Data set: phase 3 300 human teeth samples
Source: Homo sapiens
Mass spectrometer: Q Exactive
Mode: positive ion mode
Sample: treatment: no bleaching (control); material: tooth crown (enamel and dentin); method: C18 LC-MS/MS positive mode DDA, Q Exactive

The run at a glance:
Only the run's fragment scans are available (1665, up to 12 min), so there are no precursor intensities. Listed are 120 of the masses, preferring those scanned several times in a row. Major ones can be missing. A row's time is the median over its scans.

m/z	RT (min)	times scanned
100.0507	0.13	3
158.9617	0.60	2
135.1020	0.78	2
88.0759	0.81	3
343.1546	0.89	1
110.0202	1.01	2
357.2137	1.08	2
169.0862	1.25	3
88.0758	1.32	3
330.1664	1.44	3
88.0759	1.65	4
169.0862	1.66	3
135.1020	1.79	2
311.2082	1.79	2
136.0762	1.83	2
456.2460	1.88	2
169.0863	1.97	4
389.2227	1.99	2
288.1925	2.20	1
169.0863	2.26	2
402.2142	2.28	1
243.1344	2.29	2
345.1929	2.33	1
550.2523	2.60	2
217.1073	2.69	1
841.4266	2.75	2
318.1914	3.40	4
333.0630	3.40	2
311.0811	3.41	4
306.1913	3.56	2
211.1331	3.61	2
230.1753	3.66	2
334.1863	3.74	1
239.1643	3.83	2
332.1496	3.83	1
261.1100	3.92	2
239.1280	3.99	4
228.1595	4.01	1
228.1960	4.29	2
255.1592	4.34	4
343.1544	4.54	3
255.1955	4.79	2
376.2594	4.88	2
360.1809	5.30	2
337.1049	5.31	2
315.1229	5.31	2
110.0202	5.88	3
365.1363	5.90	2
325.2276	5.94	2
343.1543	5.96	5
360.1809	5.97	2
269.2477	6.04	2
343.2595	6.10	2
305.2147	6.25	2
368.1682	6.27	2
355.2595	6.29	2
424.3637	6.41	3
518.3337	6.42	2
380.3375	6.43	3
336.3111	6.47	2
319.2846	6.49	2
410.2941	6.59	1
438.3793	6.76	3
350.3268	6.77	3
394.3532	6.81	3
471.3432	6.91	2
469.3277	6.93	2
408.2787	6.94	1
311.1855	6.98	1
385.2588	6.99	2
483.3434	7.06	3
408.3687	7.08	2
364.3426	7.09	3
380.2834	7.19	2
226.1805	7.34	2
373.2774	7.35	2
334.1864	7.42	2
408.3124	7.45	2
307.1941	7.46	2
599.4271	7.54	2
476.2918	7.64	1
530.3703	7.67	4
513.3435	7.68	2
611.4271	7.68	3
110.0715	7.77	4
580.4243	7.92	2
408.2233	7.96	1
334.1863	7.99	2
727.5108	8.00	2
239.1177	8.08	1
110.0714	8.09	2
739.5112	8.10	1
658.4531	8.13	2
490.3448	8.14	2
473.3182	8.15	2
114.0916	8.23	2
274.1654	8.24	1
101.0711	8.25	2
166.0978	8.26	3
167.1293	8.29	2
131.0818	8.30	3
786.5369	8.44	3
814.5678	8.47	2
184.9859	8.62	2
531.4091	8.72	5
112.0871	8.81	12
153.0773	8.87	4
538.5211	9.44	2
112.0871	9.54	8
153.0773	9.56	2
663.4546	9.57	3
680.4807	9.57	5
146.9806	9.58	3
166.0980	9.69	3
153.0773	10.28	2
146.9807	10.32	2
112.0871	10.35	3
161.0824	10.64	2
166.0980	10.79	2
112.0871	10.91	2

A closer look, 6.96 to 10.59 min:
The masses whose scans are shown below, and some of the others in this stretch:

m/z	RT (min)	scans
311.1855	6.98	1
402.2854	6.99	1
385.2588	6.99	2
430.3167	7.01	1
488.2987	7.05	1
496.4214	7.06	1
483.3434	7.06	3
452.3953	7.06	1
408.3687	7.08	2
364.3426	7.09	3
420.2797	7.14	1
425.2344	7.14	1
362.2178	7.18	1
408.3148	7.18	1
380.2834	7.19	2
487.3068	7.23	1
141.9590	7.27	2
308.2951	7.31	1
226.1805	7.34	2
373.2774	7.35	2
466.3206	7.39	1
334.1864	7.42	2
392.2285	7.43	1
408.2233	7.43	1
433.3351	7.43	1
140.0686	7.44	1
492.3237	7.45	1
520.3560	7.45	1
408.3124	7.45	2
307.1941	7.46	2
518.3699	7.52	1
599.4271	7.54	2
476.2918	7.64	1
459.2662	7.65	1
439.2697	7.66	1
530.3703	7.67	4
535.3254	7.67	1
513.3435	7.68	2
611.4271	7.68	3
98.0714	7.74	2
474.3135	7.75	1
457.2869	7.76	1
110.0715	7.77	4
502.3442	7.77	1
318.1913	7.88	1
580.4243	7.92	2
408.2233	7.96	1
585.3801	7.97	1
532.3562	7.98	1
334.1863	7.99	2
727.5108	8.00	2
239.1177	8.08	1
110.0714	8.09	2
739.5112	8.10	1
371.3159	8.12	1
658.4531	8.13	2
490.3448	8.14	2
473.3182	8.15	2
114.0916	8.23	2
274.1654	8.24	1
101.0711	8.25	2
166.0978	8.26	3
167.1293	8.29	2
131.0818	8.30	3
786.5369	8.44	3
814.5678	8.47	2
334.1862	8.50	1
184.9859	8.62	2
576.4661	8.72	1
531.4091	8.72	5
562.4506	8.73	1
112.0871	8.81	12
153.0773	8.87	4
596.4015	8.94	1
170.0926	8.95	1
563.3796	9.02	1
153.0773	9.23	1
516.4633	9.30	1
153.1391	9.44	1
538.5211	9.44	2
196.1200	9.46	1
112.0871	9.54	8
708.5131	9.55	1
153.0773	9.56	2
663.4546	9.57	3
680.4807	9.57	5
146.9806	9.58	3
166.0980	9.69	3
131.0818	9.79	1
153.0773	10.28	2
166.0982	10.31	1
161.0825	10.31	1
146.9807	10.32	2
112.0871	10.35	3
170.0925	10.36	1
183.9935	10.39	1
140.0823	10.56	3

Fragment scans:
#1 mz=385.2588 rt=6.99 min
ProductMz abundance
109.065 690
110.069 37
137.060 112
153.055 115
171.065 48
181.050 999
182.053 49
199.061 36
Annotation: Fragment formulas: 181.050 C9H9O4+, 153.055 C8H9O3+, 109.065 C7H9O+. Ion C21H37O6+, likely [M+H]+ of C21H36O6; structure open.
Structure candidates for C21H36O6 [M+H]+, most likely first: tributyl cyclohexane-1,2,3-tricarboxylate, CCCCOC(=O)C1CCCC(C(=O)OCCCC)C1C(=O)OCCCC (22%); tributyl cyclohexane-1,2,4-tricarboxylate, CCCCOC(=O)C1CCC(C(=O)OCCCC)C(C(=O)OCCCC)C1 (15%); tris(2-methylpropyl) cyclohexane-1,2,3-tricarboxylate, CC(C)COC(=O)C1CCCC(C(=O)OCC(C)C)C1C(=O)OCC(C)C (9%); tributyl cyclohexane-1,3,5-tricarboxylate, CCCCOC(=O)C1CC(C(=O)OCCCC)CC(C(=O)OCCCC)C1 (6%); tris(2-methylpropyl) cyclohexane-1,2,4-tricarboxylate, CC(C)COC(=O)C1CCC(C(=O)OCC(C)C)C(C(=O)OCC(C)C)C1 (6%); other (42%)

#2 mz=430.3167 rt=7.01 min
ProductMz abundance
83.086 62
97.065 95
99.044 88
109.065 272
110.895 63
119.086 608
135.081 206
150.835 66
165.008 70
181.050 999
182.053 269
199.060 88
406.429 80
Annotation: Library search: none. No confident formula. Fragments with one fitting formula: 135.081 C9H11O+, 119.086 C9H11+, 109.065 C7H9O+, 99.044 C5H7O2+, 97.065 C6H9O+.

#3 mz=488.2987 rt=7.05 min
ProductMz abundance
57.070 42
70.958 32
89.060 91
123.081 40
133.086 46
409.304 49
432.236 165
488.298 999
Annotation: Tentative composition C26H43NNaO6+. This scan alone may not settle the call.

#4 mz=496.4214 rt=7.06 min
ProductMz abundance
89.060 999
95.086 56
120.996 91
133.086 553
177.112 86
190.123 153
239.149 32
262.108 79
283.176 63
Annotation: Fragment formulas: 283.176 C12H27O7+, 190.123 C12H16NO+, 95.086 C7H11+. Ion C26H58NO7+, likely [M+NH4]+ of C26H54O7; structure open.

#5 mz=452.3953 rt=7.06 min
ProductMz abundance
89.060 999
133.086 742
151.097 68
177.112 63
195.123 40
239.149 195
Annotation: Assigned product ions: 239.149 C10H23O6+, 151.097 C6H15O4+. Likely CCCCCCCCCCCCCCOCCOCCOCCOCCOCCO or a close isomer (C24H50O6, [M+NH4]+). Class: Organooxygen compounds.

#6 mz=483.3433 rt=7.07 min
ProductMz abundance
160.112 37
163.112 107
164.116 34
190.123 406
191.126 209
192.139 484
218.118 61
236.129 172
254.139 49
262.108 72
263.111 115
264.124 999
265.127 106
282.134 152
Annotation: Tentative composition C26H47N2O6+. Another ion of the same compound would help confirm this.

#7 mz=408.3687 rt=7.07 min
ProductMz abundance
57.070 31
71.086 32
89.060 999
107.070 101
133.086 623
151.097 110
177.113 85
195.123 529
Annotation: Fragments: 195.123 C8H19O5+, 151.097 C6H15O4+, 107.070 C4H11O3+. Tentatively 2-[2-[2-(2-tetradecoxyethoxy)ethoxy]ethoxy]ethanol, CCCCCCCCCCCCCCOCCOCCOCCOCCO or a related isomer (C22H46O5, [M+NH4]+).

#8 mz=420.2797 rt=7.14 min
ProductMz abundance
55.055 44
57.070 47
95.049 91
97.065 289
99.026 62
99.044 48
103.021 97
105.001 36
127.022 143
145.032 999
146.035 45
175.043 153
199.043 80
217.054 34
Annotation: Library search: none. Formula candidates: C21H42NO5S+ 0.10. Fragments with one fitting formula: 97.065 C6H9O+, 95.049 C6H7O+.

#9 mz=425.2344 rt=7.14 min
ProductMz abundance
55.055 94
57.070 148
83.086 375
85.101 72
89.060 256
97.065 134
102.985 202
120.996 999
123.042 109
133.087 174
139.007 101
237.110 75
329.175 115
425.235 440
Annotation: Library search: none. No confident formula. Fragments with one fitting formula: 133.087 C6H13O3+, 97.065 C6H9O+, 89.060 C4H9O2+, 83.086 C6H11+, 57.070 C4H9+. Often a marker: 133.087 (polyethylene glycol unit), 89.060 (polyethylene glycol unit); isomers are possible.

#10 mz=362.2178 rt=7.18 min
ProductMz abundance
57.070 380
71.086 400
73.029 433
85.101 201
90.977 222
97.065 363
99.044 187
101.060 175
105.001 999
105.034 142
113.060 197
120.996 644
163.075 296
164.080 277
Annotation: Tentative composition C17H32NO7+. This scan alone may not settle the call.

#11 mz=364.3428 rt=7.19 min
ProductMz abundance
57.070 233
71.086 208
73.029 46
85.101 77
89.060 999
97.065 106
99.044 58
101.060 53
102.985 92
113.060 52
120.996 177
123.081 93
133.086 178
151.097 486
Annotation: Peaks explained: 151.097 C6H15O4+, 97.065 C6H9O+, 71.086 C5H11+, 57.070 C4H9+. Tentatively 2-[2-(2-tetradecoxyethoxy)ethoxy]ethanol, CCCCCCCCCCCCCCOCCOCCOCCO or a related isomer (C20H42O4, [M+NH4]+).

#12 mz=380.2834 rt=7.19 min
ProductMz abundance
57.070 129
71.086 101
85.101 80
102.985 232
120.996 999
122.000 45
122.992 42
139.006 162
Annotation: Fragments: 139.006 C3H7O4S+, 120.996 C3H5O3S+, 102.985 C3H3O2S+, 85.101 C6H13+, 71.086 C5H11+, 57.070 C4H9+. Ion C19H42NO4S+, likely [M+NH4]+ of C19H38O4S; structure open.

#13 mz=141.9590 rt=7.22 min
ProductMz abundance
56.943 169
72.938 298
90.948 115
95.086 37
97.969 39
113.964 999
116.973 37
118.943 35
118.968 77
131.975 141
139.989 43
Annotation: Likely inorganic or metal-containing ion.

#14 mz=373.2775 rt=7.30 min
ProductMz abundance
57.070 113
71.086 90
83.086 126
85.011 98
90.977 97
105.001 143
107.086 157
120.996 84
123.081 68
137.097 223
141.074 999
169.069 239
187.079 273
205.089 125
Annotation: Assigned product ions: 187.079 C9H15O2S+, 141.074 C8H13S+. Ion C21H41O3S+, likely [M+H]+ of C21H40O3S; structure open.

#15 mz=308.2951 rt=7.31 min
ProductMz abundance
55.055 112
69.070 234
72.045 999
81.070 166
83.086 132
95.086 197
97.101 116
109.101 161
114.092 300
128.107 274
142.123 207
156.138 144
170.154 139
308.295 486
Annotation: Assigned product ions: 128.107 C7H14NO+, 114.092 C6H12NO+, 72.045 C3H6NO+, 69.070 C5H9+. A weak lead: FA 18:2 amide of dimethylamine, C20H37NO, [M+H]+.

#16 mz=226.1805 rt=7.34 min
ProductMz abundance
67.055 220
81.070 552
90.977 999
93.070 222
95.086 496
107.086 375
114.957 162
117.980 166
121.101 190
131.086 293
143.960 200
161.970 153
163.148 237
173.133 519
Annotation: The ion is C13H24NO2+. This scan alone may not settle the call.

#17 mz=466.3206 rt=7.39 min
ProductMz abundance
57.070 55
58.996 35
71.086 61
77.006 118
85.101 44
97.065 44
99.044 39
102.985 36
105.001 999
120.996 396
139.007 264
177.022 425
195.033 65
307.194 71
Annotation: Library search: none. Formula candidates: C23H48NO6S+ 0.49. Fragments with one fitting formula: 71.086 C5H11+, 57.070 C4H9+.

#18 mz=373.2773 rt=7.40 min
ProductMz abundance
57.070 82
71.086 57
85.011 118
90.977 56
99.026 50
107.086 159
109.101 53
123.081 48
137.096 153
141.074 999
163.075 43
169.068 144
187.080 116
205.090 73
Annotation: Assigned ions: 141.074 C8H13S+, 137.096 C9H13O+, 107.086 C8H11+. Ion C21H41O3S+, likely [M+H]+ of C21H40O3S; structure open.

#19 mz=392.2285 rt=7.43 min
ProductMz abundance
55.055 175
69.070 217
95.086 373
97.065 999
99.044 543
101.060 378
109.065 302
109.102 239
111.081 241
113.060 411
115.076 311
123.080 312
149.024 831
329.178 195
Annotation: Fragments: 149.024 C8H5O3+, 113.060 C6H9O2+, 101.060 C5H9O2+, 99.044 C5H7O2+, 97.065 C6H9O+, 95.086 C7H11+. Tentative composition C18H34NO8+.

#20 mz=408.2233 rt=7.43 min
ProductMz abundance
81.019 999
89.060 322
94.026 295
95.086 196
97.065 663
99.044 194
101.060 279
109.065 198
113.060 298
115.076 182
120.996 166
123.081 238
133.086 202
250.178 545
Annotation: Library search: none. Formula candidates: C18H34NO9+ 0.85. If right, neutral C18H30O9, [M+NH4]+. Under C18H34NO9+: peaks explained: 113.060 C6H9O2+, 101.060 C5H9O2+, 97.065 C6H9O+, 89.060 C4H9O2+.

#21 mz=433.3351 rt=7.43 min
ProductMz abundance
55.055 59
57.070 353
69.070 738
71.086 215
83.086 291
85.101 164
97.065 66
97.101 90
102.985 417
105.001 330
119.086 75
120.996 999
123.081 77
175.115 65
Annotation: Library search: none. Formula candidates: C24H49O4S+ 0.68. If right, neutral C24H48O4S, [M+H]+. Under C24H49O4S+: peaks explained: 120.996 C3H5O3S+, 105.001 C3H5O2S+, 102.985 C3H3O2S+, 83.086 C6H11+, 69.070 C5H9+, 57.070 C4H9+.

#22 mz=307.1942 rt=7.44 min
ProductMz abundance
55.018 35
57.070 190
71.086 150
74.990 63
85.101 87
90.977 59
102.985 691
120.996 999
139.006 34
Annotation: Fragment formulas: 120.996 C3H5O3S+, 102.985 C3H3O2S+, 57.070 C4H9+. Ion C15H31O4S+, likely [M+H]+ of C15H30O4S; structure open.

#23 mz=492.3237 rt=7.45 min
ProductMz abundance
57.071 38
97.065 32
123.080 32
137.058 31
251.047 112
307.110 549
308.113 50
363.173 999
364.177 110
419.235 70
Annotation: Assigned product ions: 363.173 C20H28O4P+, 307.110 C16H20O4P+, 251.047 C12H12O4P+. [M+NH4]+ of C28H43O4P; best candidate, uncertain: bis(2,4-ditert-butylphenyl) hydrogen phosphate, CC(C)(C)c1ccc(OP(=O)(O)Oc2ccc(C(C)(C)C)cc2C(C)(C)C)c(C(C)(C)C)c1. Class: Organic phosphoric acids and derivatives.
Structure candidates for C28H43O4P [M+NH4]+, most likely first: bis(2,4-ditert-butylphenyl) hydrogen phosphate, CC(C)(C)c1ccc(OP(=O)(O)Oc2ccc(C(C)(C)C)cc2C(C)(C)C)c(C(C)(C)C)c1 (62%); bis(2,6-ditert-butylphenyl) hydrogen phosphate, CC(C)(C)c1cccc(C(C)(C)C)c1OP(=O)(O)Oc1c(C(C)(C)C)cccc1C(C)(C)C (4%); bis(3,5-ditert-butylphenyl) hydrogen phosphate, CC(C)(C)c1cc(OP(=O)(O)Oc2cc(C(C)(C)C)cc(C(C)(C)C)c2)cc(C(C)(C)C)c1 (3%); other (31%)

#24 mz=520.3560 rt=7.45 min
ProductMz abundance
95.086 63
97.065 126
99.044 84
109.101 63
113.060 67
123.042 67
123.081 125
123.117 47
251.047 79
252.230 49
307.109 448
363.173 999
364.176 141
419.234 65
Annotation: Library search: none. Formula candidates: C30H51NO4P+ 0.25. Fragments with one fitting formula: 123.081 C8H11O+, 113.060 C6H9O2+, 99.044 C5H7O2+, 97.065 C6H9O+, 95.086 C7H11+.

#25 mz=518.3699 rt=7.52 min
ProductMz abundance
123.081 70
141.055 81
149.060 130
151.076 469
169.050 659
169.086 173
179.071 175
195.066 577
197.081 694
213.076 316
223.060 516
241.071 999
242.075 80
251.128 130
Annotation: Peaks explained: 241.071 C11H13O6+, 197.081 C10H13O4+. Ion C27H52NO8+, likely [M+NH4]+ of C27H48O8; structure open.

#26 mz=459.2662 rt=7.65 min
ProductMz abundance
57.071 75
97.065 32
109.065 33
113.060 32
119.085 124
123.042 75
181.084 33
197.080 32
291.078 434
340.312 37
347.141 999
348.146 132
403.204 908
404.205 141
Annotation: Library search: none. Formula candidates: C27H40O4P+ 0.27. Mass differences fit C4H8 to 403.204. Fragments with one fitting formula: 119.085 C9H11+, 57.071 C4H9+.

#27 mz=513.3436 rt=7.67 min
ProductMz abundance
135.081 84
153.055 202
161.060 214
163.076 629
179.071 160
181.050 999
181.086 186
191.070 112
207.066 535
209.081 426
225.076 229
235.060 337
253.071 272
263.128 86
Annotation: Fragment formulas: 181.050 C9H9O4+, 163.076 C10H11O2+. The ion is C28H49O8+.

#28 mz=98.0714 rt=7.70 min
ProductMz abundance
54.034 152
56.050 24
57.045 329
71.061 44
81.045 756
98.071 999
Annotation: Peaks explained: 81.045 C4H5N2+, 71.061 C3H7N2+, 57.045 C2H5N2+, 54.034 C3H4N+. The ion is C4H8N3+.

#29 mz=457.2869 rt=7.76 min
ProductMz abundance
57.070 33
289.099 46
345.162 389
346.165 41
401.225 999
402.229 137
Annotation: Assigned ions: 401.225 C24H34O3P+, 345.162 C20H26O3P+. Tentative composition C28H42O3P+.
Structure candidates for C28H41O3P [M+H]+, most likely first: CC(C)(C)c1cc(C(C)(C)C)c2op(O)oc3c(C(C)(C)C)cc(C(C)(C)C)cc3c2c1 (27%); other (73%)

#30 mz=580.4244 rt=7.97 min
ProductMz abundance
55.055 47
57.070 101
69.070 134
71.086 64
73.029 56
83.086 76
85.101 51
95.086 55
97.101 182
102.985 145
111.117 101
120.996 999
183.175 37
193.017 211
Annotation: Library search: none. Formula candidates: C30H62NO7S+ 0.27. Fragments with one fitting formula: 111.117 C8H15+, 97.101 C7H13+, 83.086 C6H11+, 69.070 C5H9+, 57.070 C4H9+.

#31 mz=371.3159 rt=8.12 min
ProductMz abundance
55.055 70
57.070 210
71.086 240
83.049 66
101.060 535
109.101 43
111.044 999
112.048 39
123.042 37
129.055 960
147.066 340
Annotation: Fragments: 147.066 C6H11O4+, 129.055 C6H9O3+, 111.044 C6H7O2+, 101.060 C5H9O2+. C22H42O4, seen as [M+H]+. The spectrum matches Di(2-ethylhexyl) adipate, CCCCC(CC)COC(=O)CCCCC(=O)OCC(CC)CCCC (MSI level 2).

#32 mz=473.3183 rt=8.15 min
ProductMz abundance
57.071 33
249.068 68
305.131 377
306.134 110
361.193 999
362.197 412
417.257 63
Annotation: Ion C29H46O3P+, likely [M+H]+ of C29H45O3P; structure open.
Structure candidates for C29H45O3P [M+H]+, most likely first: CC(C)(C)c1ccc(OP(C)(=O)Oc2ccc(C(C)(C)C)cc2C(C)(C)C)c(C(C)(C)C)c1 (25%); bis(2,4-ditert-butylphenyl) methyl phosphite, COP(Oc1ccc(C(C)(C)C)cc1C(C)(C)C)Oc1ccc(C(C)(C)C)cc1C(C)(C)C (14%); Cc1cc(C(C)(C)C)c(OP(O)Oc2ccc(C(C)(C)C)cc2C(C)(C)C)c(C(C)(C)C)c1 (11%); other (50%)

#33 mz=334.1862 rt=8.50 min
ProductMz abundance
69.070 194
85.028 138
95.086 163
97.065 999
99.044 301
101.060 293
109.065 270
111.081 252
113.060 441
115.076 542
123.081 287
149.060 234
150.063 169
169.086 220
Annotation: Assigned product ions: 123.081 C8H11O+, 115.076 C6H11O2+, 113.060 C6H9O2+, 101.060 C5H9O2+, 99.044 C5H7O2+, 97.065 C6H9O+. Ion C15H28NO7+, likely [M+NH4]+ of C15H24O7; structure open.
Structure candidates for C15H24O7 [M+NH4]+, most likely first: CC1(C)OCC(C2OC(C)(C)OC2C2OC(C)(C)OC2=O)O1 (11%); other (89%)

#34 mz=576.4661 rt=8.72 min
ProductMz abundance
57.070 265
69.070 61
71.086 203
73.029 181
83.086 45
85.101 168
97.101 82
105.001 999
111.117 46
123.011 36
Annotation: Assigned ions: 105.001 C3H5O2S+, 97.101 C7H13+, 85.101 C6H13+, 73.029 C3H5O2+, 71.086 C5H11+, 57.070 C4H9+. Ion C32H66NO5S+, likely [M+NH4]+ of C32H62O5S; structure open.
Structure candidates for C32H62O5S [M+NH4]+, most likely first: CCCCCCCCCCCCCCOC(=O)CCS(=O)CCC(=O)OCCCCCCCCCCCC (in silico) (20%); other (80%)

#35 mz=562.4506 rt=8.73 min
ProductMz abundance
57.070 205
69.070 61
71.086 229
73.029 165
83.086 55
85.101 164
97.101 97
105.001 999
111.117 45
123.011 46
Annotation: Fragment formulas: 105.001 C3H5O2S+, 71.086 C5H11+, 57.070 C4H9+. Ion C31H64NO5S+, likely [M+NH4]+ of C31H60O5S; structure open.

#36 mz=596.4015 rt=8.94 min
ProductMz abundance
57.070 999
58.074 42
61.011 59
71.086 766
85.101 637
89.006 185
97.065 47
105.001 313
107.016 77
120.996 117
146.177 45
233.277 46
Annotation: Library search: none. No confident formula. Fragments with one fitting formula: 85.101 C6H13+, 71.086 C5H11+, 57.070 C4H9+.

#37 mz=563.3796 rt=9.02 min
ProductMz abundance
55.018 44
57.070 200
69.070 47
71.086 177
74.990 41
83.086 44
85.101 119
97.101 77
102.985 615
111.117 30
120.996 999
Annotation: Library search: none. No confident formula. Fragments with one fitting formula: 97.101 C7H13+, 85.101 C6H13+, 71.086 C5H11+, 57.070 C4H9+.

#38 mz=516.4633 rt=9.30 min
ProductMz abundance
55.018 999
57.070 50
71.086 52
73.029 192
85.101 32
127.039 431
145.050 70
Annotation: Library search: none. No confident formula. Fragments with one fitting formula: 145.050 C6H9O4+, 127.039 C6H7O3+, 73.029 C3H5O2+, 71.086 C5H11+, 55.018 C3H3O+.

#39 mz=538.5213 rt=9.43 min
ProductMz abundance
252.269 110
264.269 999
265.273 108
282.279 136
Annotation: Assigned ions: 282.279 C18H36NO+, 264.269 C18H34N+. Lipid: Cer 18:1;O2/16:0 (C34H67NO3, [M+H]+).

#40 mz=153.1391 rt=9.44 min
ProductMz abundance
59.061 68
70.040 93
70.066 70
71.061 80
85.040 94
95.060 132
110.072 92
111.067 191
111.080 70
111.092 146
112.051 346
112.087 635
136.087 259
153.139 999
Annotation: Tentative composition C9H17N2+. The call may need more than this one scan.

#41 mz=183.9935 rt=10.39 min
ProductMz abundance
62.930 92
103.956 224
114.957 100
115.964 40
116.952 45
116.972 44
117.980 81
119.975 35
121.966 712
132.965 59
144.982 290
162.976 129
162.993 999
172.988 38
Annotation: Likely inorganic or metal-containing ion.

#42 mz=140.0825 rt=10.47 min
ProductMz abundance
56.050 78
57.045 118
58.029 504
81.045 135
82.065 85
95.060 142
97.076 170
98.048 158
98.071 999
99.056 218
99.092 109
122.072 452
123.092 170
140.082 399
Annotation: Assigned ions: 122.072 C6H8N3+, 99.056 C4H7N2O+, 98.071 C4H8N3+, 97.076 C5H9N2+, 95.060 C5H7N2+, 58.029 C2H4NO+. Ion C6H10N3O+, likely [M+H]+ of C6H9N3O; structure open.

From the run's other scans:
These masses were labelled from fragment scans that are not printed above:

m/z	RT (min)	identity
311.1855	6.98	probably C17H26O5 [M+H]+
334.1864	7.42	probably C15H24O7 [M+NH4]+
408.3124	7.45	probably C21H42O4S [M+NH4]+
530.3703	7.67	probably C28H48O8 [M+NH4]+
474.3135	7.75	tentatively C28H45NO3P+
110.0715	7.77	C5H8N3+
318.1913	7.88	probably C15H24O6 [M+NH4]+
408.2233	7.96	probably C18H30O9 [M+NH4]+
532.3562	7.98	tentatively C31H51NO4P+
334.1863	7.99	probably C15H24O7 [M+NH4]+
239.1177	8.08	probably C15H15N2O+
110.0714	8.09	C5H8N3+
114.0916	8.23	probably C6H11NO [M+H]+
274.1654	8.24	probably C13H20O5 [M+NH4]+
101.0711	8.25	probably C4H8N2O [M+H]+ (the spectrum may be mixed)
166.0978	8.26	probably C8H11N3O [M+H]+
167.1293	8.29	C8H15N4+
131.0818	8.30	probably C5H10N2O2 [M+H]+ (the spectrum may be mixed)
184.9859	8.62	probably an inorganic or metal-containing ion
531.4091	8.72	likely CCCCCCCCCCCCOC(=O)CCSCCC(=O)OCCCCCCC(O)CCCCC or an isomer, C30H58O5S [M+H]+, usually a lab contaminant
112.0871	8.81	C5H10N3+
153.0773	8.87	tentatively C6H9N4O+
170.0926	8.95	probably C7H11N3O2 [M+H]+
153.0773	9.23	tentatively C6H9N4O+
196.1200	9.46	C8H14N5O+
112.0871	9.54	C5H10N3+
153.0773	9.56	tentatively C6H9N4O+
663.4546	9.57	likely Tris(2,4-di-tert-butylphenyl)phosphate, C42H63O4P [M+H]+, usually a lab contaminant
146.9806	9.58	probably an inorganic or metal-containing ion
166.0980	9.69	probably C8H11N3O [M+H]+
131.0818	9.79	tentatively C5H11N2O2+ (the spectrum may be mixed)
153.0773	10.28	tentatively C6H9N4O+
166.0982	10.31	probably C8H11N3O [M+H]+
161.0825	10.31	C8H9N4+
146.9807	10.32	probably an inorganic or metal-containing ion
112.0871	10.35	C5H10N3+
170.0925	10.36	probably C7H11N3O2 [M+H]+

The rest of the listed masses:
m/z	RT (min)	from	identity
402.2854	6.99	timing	probably [M+NH4]+ of the molecule that gives 385.2588 (C21H36O6)
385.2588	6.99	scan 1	probably C21H36O6 [M+H]+
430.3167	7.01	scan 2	not assigned
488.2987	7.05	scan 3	tentatively C26H43NNaO6+
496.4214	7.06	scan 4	probably C26H54O7 [M+NH4]+
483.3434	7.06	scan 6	tentatively C26H47N2O6+
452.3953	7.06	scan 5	likely CCCCCCCCCCCCCCOCCOCCOCCOCCOCCO or an isomer, C24H50O6 [M+NH4]+, usually a lab contaminant
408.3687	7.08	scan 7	tentatively 2-[2-[2-(2-tetradecoxyethoxy)ethoxy]ethoxy]ethanol or an isomer, C22H46O5 [M+NH4]+, usually a lab contaminant
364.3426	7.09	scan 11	tentatively 2-[2-(2-tetradecoxyethoxy)ethoxy]ethanol or an isomer, C20H42O4 [M+NH4]+, usually a lab contaminant
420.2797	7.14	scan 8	not assigned
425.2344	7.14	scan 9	not assigned
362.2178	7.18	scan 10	tentatively C17H32NO7+
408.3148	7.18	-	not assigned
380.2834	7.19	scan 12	probably C19H38O4S [M+NH4]+
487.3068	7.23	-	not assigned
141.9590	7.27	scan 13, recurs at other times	probably an inorganic or metal-containing ion (perhaps background, or a peak's tail)
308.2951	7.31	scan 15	tentatively FA 18:2 amide of dimethylamine, C20H37NO [M+H]+
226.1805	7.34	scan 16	probably C13H24NO2+
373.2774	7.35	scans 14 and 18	probably C21H40O3S [M+H]+
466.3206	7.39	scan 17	not assigned
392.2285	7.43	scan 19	tentatively C18H34NO8+
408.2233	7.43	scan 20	not assigned
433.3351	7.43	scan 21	not assigned
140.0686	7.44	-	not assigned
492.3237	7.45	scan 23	tentatively bis(2,4-ditert-butylphenyl) hydrogen phosphate, C28H43O4P [M+NH4]+, usually a lab contaminant
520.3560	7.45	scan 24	not assigned
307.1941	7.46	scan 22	probably C15H30O4S [M+H]+
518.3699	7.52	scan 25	probably C27H48O8 [M+NH4]+
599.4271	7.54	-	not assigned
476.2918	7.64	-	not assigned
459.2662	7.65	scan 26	not assigned
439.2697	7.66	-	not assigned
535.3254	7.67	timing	probably [M+Na]+ of the molecule that gives 530.3703 (C28H48O8)
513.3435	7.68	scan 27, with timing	probably [M+H]+ of the molecule that gives 530.3703 (C28H48O8)
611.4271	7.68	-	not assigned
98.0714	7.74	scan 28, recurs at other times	C4H8N3+ (perhaps background, or a peak's tail)
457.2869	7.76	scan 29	tentatively C28H42O3P+
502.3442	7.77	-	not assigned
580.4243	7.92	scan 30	not assigned
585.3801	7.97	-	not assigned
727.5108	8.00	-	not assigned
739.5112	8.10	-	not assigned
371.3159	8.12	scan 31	putatively Di(2-ethylhexyl) adipate, C22H42O4 [M+H]+, usually a lab contaminant
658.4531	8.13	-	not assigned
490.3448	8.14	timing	probably [M+NH4]+ of the molecule that gives 473.3182 (C29H45O3P)
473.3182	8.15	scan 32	probably C29H45O3P [M+H]+
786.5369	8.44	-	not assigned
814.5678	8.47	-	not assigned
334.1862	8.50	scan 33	probably C15H24O7 [M+NH4]+
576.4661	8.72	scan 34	probably C32H62O5S [M+NH4]+
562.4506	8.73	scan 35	probably C31H60O5S [M+NH4]+
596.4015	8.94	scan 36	not assigned
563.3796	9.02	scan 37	not assigned
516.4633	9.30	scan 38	not assigned
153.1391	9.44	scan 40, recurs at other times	tentatively C9H17N2+ (perhaps background, or a peak's tail)
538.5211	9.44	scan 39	Cer 18:1;O2/16:0, C34H67NO3 [M+H]+
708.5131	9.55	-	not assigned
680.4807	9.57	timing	probably [M+NH4]+ of the molecule that gives 663.4546 (likely Tris(2,4-di-tert-butylphenyl)phosphate), usually a lab contaminant
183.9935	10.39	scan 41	probably an inorganic or metal-containing ion
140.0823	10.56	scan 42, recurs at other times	probably C6H9N3O [M+H]+ (perhaps background, or a peak's tail)

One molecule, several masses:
- At 6.99 min, 2 masses probably come from one molecule, C21H36O6: 385.2588 [M+H]+ and 402.2854 [M+NH4]+.
- At 7.67 min, 3 masses probably come from one molecule, C28H48O8: 530.3703 [M+NH4]+, 513.3435 [M+H]+ and 535.3254 [M+Na]+.
- At 8.15 min, 2 masses probably come from one molecule, C29H45O3P: 473.3182 [M+H]+ and 490.3448 [M+NH4]+.
- At 9.57 min, 2 masses probably come from one molecule, likely Tris(2,4-di-tert-butylphenyl)phosphate (C42H63O4P), usually a lab contaminant: 663.4546 [M+H]+ and 680.4807 [M+NH4]+.